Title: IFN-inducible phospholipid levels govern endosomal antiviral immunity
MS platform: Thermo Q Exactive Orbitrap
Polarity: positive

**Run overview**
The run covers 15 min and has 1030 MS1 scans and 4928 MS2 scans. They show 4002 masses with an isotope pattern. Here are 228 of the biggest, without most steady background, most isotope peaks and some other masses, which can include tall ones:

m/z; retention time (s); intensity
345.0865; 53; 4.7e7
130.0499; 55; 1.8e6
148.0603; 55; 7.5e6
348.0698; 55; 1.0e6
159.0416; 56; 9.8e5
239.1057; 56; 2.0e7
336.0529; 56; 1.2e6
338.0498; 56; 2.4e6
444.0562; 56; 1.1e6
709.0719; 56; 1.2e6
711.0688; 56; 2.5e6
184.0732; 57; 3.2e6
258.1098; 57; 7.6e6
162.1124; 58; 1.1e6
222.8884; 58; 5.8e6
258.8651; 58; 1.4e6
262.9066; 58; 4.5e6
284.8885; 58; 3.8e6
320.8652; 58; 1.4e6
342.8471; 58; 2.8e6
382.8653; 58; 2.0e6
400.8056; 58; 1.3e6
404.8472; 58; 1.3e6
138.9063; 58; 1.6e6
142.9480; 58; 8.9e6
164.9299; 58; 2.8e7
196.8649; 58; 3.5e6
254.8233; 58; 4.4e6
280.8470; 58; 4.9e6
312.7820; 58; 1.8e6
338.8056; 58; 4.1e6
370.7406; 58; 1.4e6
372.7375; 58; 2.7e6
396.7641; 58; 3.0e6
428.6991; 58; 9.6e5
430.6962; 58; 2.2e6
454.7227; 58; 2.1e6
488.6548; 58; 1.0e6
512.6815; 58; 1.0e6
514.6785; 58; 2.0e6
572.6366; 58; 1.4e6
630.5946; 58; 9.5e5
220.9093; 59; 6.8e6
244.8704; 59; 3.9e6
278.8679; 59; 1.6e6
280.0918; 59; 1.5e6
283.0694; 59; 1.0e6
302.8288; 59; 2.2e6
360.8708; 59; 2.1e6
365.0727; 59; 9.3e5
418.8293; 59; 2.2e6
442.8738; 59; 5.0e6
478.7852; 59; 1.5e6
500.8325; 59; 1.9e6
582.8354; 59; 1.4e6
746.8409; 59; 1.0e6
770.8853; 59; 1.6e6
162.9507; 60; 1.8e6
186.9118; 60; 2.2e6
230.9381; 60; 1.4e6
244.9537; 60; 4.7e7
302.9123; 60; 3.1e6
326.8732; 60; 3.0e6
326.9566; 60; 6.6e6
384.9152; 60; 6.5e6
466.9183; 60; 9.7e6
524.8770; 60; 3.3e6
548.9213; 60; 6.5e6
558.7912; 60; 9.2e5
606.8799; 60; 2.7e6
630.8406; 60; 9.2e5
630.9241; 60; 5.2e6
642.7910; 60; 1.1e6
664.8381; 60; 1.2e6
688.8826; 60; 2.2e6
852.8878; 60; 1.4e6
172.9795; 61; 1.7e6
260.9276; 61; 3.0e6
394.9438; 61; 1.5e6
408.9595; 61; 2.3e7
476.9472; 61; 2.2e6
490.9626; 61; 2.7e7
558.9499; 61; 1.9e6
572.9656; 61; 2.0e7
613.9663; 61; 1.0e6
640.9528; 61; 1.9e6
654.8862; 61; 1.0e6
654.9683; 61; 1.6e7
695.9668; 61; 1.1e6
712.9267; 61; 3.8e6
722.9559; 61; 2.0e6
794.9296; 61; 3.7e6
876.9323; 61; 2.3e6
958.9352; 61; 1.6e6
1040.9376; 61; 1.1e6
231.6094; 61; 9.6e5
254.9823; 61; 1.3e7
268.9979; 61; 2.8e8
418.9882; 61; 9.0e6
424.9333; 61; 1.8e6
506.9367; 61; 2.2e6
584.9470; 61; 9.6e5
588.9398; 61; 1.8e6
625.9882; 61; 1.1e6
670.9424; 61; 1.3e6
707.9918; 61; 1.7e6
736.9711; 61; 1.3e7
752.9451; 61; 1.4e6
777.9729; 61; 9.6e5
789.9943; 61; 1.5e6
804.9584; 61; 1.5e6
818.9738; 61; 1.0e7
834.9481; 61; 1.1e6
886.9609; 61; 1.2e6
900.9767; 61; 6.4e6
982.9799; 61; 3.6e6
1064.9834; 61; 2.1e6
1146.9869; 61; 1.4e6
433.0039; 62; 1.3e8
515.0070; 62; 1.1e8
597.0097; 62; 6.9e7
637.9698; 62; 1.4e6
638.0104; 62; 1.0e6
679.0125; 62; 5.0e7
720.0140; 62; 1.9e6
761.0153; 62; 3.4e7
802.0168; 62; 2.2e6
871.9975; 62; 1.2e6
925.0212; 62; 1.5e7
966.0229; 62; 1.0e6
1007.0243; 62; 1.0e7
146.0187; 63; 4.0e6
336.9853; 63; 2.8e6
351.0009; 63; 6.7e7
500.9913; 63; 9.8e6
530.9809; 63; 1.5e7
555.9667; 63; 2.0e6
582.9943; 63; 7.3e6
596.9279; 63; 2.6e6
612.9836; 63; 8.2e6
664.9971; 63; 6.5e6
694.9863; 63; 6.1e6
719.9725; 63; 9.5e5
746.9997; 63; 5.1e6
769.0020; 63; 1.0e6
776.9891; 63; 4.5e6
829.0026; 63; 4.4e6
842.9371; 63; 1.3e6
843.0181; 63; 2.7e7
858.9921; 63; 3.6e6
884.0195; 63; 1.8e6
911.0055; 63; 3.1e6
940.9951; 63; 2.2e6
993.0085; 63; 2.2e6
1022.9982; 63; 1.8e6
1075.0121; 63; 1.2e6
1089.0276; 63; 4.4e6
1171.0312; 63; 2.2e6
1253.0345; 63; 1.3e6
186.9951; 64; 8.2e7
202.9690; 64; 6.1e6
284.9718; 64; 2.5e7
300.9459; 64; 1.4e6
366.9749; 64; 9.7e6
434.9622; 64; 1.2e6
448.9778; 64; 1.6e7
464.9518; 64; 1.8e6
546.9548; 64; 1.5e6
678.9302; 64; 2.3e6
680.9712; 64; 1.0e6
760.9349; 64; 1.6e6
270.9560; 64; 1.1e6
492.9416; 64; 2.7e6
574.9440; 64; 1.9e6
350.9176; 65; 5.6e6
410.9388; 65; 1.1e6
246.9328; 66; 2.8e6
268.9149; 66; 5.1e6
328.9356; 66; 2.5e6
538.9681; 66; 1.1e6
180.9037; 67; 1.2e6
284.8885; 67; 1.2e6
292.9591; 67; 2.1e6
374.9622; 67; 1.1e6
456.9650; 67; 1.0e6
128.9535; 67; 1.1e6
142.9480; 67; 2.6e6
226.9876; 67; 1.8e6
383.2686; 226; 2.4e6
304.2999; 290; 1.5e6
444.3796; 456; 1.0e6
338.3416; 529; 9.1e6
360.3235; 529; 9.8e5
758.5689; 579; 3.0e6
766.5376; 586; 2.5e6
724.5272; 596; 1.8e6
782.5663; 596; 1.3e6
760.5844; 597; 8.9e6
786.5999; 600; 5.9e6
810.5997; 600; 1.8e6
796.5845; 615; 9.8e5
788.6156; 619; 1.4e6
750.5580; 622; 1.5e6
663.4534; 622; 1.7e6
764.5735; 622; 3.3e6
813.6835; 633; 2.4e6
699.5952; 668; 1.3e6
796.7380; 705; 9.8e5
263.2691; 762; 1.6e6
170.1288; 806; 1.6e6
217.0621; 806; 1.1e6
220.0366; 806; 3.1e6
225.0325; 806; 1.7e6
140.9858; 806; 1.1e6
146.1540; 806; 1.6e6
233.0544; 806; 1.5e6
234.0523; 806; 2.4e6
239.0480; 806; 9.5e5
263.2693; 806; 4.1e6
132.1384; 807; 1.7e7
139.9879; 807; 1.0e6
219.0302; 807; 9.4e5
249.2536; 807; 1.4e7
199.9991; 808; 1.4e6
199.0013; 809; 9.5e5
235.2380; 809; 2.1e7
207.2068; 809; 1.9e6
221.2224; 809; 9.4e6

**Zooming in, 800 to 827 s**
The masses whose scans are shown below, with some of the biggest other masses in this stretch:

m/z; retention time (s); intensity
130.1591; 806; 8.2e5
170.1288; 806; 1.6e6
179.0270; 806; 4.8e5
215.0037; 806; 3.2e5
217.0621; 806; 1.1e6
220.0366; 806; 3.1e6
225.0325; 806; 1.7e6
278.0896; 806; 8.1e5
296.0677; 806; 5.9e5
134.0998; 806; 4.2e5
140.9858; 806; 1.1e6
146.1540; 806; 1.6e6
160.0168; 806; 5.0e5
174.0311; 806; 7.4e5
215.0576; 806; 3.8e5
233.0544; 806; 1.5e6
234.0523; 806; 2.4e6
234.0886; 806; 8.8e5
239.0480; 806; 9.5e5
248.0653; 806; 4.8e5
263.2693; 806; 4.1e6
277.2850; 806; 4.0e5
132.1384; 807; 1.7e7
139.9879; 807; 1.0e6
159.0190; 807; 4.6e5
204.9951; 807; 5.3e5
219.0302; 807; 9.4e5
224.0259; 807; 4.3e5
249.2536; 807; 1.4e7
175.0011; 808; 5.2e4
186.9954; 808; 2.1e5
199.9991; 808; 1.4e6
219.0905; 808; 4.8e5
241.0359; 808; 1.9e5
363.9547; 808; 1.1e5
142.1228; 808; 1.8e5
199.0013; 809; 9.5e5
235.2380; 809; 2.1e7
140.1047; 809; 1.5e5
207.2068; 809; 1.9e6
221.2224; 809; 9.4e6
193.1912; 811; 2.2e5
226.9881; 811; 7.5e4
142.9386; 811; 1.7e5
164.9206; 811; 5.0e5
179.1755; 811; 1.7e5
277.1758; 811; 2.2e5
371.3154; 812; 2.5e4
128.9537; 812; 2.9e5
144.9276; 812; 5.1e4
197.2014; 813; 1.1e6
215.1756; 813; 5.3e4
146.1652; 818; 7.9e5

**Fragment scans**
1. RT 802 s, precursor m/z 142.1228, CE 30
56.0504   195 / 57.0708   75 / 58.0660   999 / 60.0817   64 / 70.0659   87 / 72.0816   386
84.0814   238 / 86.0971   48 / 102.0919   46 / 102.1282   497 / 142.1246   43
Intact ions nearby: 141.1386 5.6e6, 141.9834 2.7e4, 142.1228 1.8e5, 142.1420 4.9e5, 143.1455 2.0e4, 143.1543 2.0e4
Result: Likely formula C8H15NO ([M+H]+, ion C8H16NO+). (p = 0.80) The spectrum may be mixed.
Peaks:
- m/z 56.0504 C3H6N+ loss of C5H10O
- m/z 57.0708 C4H9+ loss of C4H7NO
- m/z 58.0660 C3H8N+ loss of C5H8O
- m/z 60.0817 C3H10N+ loss of C5H6O
- m/z 70.0659 C4H8N+ loss of C4H8O
- m/z 72.0816 C4H10N+ loss of C4H6O
- m/z 84.0814 C5H10N+ loss of C3H6O
- m/z 86.0971 C5H12N+ loss of C3H4O
- m/z 102.0919 C5H12NO+ loss of C3H4
- m/z 142.1246 C8H16NO+ (precursor)

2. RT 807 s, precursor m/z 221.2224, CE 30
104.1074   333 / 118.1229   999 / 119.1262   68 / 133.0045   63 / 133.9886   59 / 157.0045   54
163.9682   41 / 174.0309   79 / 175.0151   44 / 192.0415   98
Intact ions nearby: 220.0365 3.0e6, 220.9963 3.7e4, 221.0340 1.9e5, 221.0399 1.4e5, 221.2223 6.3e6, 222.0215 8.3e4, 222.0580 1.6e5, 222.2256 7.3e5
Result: By mass alone: 118.1229 C6H16NO+, 104.1074 C5H14NO+.

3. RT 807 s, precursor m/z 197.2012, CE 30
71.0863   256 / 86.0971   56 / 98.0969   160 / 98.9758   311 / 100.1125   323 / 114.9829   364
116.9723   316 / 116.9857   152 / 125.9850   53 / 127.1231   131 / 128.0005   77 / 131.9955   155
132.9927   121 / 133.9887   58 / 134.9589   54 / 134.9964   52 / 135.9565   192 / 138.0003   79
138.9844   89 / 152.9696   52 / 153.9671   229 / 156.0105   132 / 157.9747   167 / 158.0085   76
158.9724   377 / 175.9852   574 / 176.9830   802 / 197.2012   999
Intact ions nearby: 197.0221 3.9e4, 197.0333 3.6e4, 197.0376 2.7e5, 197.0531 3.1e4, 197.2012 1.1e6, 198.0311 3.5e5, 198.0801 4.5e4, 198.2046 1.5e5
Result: Ion formula C12H25N2+; adduct and structure open. This scan alone may not settle the call. Much of the strong signal is not assigned to this ion.

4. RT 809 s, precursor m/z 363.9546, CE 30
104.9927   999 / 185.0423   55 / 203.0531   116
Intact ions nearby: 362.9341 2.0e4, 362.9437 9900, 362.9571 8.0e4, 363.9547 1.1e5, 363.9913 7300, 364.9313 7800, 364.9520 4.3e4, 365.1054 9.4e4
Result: Reads as salt cluster ion (C6H11NO8PNa3K+). (p = 0.96)

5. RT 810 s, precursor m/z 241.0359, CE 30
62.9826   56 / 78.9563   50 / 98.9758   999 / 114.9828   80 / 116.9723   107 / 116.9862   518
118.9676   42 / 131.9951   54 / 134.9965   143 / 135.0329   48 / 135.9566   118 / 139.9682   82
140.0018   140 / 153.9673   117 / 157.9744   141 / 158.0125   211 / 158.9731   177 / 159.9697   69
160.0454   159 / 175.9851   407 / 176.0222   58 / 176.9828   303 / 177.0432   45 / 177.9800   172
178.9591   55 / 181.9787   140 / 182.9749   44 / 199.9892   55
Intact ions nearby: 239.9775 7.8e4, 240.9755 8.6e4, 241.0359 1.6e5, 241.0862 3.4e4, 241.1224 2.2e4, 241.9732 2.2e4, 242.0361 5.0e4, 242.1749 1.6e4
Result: Reads as inorganic or metal-containing ion. (p = 0.80) The spectrum may be mixed.

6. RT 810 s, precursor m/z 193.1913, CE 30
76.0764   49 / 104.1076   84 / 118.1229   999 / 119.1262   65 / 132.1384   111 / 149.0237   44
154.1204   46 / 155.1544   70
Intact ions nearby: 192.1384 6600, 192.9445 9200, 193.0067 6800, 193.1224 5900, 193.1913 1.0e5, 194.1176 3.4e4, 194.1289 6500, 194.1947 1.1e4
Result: By mass alone: 132.1384 C7H18NO+, 118.1229 C6H16NO+, 104.1076 C5H14NO+.

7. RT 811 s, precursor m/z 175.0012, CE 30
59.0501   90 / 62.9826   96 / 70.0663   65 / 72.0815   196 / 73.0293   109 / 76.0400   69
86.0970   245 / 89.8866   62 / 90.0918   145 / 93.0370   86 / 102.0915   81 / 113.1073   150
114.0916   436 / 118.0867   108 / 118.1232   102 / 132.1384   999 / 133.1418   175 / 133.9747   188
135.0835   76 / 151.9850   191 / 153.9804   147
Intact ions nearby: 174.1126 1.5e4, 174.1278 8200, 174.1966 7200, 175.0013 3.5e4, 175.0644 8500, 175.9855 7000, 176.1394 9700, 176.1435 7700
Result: No confident match or formula.

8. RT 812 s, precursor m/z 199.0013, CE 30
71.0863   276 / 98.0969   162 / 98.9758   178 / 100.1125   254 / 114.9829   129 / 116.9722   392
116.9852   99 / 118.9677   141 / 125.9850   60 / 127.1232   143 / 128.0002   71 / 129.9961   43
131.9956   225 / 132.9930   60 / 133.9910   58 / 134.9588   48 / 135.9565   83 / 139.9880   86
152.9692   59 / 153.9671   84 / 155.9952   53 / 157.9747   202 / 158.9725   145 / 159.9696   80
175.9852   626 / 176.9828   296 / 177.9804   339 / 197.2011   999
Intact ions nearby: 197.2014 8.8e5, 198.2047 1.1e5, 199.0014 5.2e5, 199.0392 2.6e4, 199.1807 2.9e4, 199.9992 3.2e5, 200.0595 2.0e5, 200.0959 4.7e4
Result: Unknown.

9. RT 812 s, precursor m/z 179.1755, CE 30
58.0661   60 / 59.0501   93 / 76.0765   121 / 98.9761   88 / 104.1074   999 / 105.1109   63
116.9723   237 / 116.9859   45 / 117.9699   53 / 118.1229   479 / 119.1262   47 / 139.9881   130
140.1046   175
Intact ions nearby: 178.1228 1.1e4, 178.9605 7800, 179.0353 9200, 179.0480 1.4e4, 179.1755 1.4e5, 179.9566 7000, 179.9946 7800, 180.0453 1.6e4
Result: Ion formula C8H23N2O2+; adduct and structure open. This ion alone may not settle the call. (p = 0.93).
Peaks:
- m/z 58.0661 C3H8N+
- m/z 59.0501 C3H7O+
- m/z 76.0765 C3H10NO+
- m/z 104.1074 C5H14NO+ loss of C3H9NO
- m/z 118.1229 C6H16NO+ loss of C2H7NO

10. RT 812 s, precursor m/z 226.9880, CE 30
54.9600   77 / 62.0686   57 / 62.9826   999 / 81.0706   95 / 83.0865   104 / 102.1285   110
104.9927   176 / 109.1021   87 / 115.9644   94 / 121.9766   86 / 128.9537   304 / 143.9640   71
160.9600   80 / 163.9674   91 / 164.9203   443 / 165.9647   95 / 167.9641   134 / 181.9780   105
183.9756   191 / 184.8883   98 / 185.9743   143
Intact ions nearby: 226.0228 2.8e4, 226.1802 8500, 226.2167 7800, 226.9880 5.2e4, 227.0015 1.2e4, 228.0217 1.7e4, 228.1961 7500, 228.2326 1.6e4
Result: Reads as inorganic or metal-containing ion. (p = 0.80) The spectrum may be mixed.

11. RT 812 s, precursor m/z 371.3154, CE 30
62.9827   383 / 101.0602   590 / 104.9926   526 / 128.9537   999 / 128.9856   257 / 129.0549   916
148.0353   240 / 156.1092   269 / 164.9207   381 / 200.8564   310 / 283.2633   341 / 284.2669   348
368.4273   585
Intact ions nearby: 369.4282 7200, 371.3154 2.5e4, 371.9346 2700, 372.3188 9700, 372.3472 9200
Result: Tentative composition C22H43O4+. The call may need more than this one scan. Much of the strong signal is not assigned to this ion.

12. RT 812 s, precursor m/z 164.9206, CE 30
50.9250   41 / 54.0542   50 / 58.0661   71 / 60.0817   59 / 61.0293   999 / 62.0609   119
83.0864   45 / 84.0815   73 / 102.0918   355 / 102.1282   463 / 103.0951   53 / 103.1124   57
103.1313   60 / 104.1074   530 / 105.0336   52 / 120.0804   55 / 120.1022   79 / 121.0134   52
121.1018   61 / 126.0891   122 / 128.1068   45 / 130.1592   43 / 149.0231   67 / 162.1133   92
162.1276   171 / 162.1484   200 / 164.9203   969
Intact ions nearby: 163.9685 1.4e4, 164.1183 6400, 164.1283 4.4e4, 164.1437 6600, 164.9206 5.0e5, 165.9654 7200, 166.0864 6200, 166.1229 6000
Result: No confident match or formula.

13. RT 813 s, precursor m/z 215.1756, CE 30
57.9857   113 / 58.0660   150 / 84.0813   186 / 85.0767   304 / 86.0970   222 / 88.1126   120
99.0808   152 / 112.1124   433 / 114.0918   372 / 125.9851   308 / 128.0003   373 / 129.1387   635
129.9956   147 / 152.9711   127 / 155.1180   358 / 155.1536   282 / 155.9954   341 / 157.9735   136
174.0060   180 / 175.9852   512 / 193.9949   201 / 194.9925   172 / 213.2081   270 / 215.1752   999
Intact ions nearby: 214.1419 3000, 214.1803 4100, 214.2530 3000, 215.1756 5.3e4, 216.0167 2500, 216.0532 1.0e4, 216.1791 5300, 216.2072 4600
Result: Likely formula C11H22N2O2 ([M+H]+, ion C11H23N2O2+).

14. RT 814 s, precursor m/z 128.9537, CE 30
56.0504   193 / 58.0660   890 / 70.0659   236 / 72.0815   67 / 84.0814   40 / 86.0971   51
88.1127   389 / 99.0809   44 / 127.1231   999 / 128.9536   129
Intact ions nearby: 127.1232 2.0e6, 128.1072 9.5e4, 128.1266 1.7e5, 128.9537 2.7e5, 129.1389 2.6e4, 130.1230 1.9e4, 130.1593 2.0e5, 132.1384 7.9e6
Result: No annotation.

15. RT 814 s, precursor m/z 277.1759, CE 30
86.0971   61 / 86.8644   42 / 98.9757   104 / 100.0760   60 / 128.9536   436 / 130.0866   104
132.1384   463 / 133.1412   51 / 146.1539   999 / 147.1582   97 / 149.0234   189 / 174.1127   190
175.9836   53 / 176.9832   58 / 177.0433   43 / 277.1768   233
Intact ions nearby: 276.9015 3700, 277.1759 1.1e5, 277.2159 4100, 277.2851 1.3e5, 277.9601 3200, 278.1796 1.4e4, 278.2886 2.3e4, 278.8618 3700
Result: Tentative composition C12H25N2O5+. The call may need more than this one scan. (p = 0.68) The spectrum may be mixed.
Peaks:
- m/z 86.0971 C5H12N+
- m/z 100.0760 C5H10NO+
- m/z 130.0866 C6H12NO2+
- m/z 132.1384 C7H18NO+
- m/z 146.1539 C8H20NO+
- m/z 149.0234 C8H5O3+
- m/z 174.1127 C8H16NO3+
- m/z 277.1768 C12H25N2O5+ (precursor)

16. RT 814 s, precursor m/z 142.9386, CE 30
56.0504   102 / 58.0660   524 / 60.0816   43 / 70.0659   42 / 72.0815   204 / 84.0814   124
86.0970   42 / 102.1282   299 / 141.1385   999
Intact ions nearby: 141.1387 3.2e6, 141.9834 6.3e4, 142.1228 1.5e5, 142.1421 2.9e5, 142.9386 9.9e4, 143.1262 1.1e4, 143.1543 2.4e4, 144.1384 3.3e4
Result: Unknown. The spectrum may be mixed.

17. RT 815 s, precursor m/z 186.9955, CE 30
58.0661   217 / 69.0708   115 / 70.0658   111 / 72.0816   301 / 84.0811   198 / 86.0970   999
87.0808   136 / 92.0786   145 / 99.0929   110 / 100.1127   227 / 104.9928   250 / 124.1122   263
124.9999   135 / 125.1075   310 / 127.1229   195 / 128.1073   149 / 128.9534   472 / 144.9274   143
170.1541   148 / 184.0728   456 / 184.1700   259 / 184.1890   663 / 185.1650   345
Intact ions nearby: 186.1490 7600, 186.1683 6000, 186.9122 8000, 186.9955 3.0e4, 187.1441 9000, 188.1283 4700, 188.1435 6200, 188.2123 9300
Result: Unknown. The spectrum may be mixed.

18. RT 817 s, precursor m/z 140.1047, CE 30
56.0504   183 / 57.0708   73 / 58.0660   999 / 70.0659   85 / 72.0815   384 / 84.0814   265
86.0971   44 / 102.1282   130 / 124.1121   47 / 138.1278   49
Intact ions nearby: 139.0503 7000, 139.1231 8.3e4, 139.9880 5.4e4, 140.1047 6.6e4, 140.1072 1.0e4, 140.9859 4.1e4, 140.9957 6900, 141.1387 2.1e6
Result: Tentative composition C6H15NNaO+. (p = 0.79) The spectrum may be mixed.
Peaks:
- m/z 56.0504 C3H6N+
- m/z 57.0708 C4H9+ loss of C2H6NNaO
- m/z 58.0660 C3H8N+ loss of C3H7NaO
- m/z 70.0659 C4H8N+
- m/z 72.0815 C4H10N+ loss of C2H5NaO
- m/z 84.0814 C5H10N+
- m/z 86.0971 C5H12N+ loss of CH3NaO
Possible structures for C6H15NO [M+Na]+ (probability):
- N,N-Diethylethanolamine, CCN(CC)CCO 0.10
- other 0.90

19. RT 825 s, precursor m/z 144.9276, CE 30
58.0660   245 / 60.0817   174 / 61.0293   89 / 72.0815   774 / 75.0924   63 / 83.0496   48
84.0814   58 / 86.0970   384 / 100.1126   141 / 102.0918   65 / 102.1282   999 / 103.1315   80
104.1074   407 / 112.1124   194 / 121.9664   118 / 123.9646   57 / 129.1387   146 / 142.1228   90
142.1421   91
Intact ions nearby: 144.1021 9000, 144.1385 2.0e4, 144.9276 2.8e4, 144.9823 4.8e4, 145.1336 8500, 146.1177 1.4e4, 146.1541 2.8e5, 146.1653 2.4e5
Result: Not annotated. The spectrum may be mixed.

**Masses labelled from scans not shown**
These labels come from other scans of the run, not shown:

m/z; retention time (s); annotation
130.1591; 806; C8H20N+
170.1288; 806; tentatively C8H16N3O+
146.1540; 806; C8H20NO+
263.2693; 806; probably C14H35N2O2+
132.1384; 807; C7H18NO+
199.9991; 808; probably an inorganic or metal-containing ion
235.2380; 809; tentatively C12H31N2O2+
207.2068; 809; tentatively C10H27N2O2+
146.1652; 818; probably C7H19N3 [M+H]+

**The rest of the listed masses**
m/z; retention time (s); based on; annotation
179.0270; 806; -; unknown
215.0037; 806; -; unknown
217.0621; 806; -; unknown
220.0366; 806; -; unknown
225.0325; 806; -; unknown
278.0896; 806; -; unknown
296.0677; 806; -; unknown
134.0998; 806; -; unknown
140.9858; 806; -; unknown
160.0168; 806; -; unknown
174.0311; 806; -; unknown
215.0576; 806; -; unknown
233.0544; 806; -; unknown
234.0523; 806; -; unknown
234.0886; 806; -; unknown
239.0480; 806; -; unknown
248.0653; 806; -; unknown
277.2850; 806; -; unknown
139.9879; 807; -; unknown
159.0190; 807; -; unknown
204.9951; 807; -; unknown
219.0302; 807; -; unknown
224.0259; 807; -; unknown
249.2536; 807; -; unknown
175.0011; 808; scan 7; unknown
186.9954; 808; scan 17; unknown
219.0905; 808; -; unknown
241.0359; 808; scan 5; probably an inorganic or metal-containing ion
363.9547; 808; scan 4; probably a salt cluster ion
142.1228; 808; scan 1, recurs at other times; probably C8H15NO [M+H]+ (the spectrum may be mixed) (perhaps background, or a peak's tail)
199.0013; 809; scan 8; unknown
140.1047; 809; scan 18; tentatively C6H15NNaO+ (the spectrum may be mixed)
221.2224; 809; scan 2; unknown
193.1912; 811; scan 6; unknown
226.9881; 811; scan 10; probably an inorganic or metal-containing ion
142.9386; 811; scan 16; unknown
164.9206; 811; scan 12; unknown
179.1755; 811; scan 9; probably C8H23N2O2+
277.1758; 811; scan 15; tentatively C12H25N2O5+ (the spectrum may be mixed)
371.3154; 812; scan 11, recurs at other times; tentatively C22H43O4+ (the spectrum may be mixed) (perhaps background, or a peak's tail)
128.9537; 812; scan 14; unknown
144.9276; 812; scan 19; unknown
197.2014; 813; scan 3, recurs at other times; probably C12H25N2+ (the spectrum may be mixed) (perhaps background, or a peak's tail)
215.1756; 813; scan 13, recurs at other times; probably C11H22N2O2 [M+H]+ (perhaps background, or a peak's tail)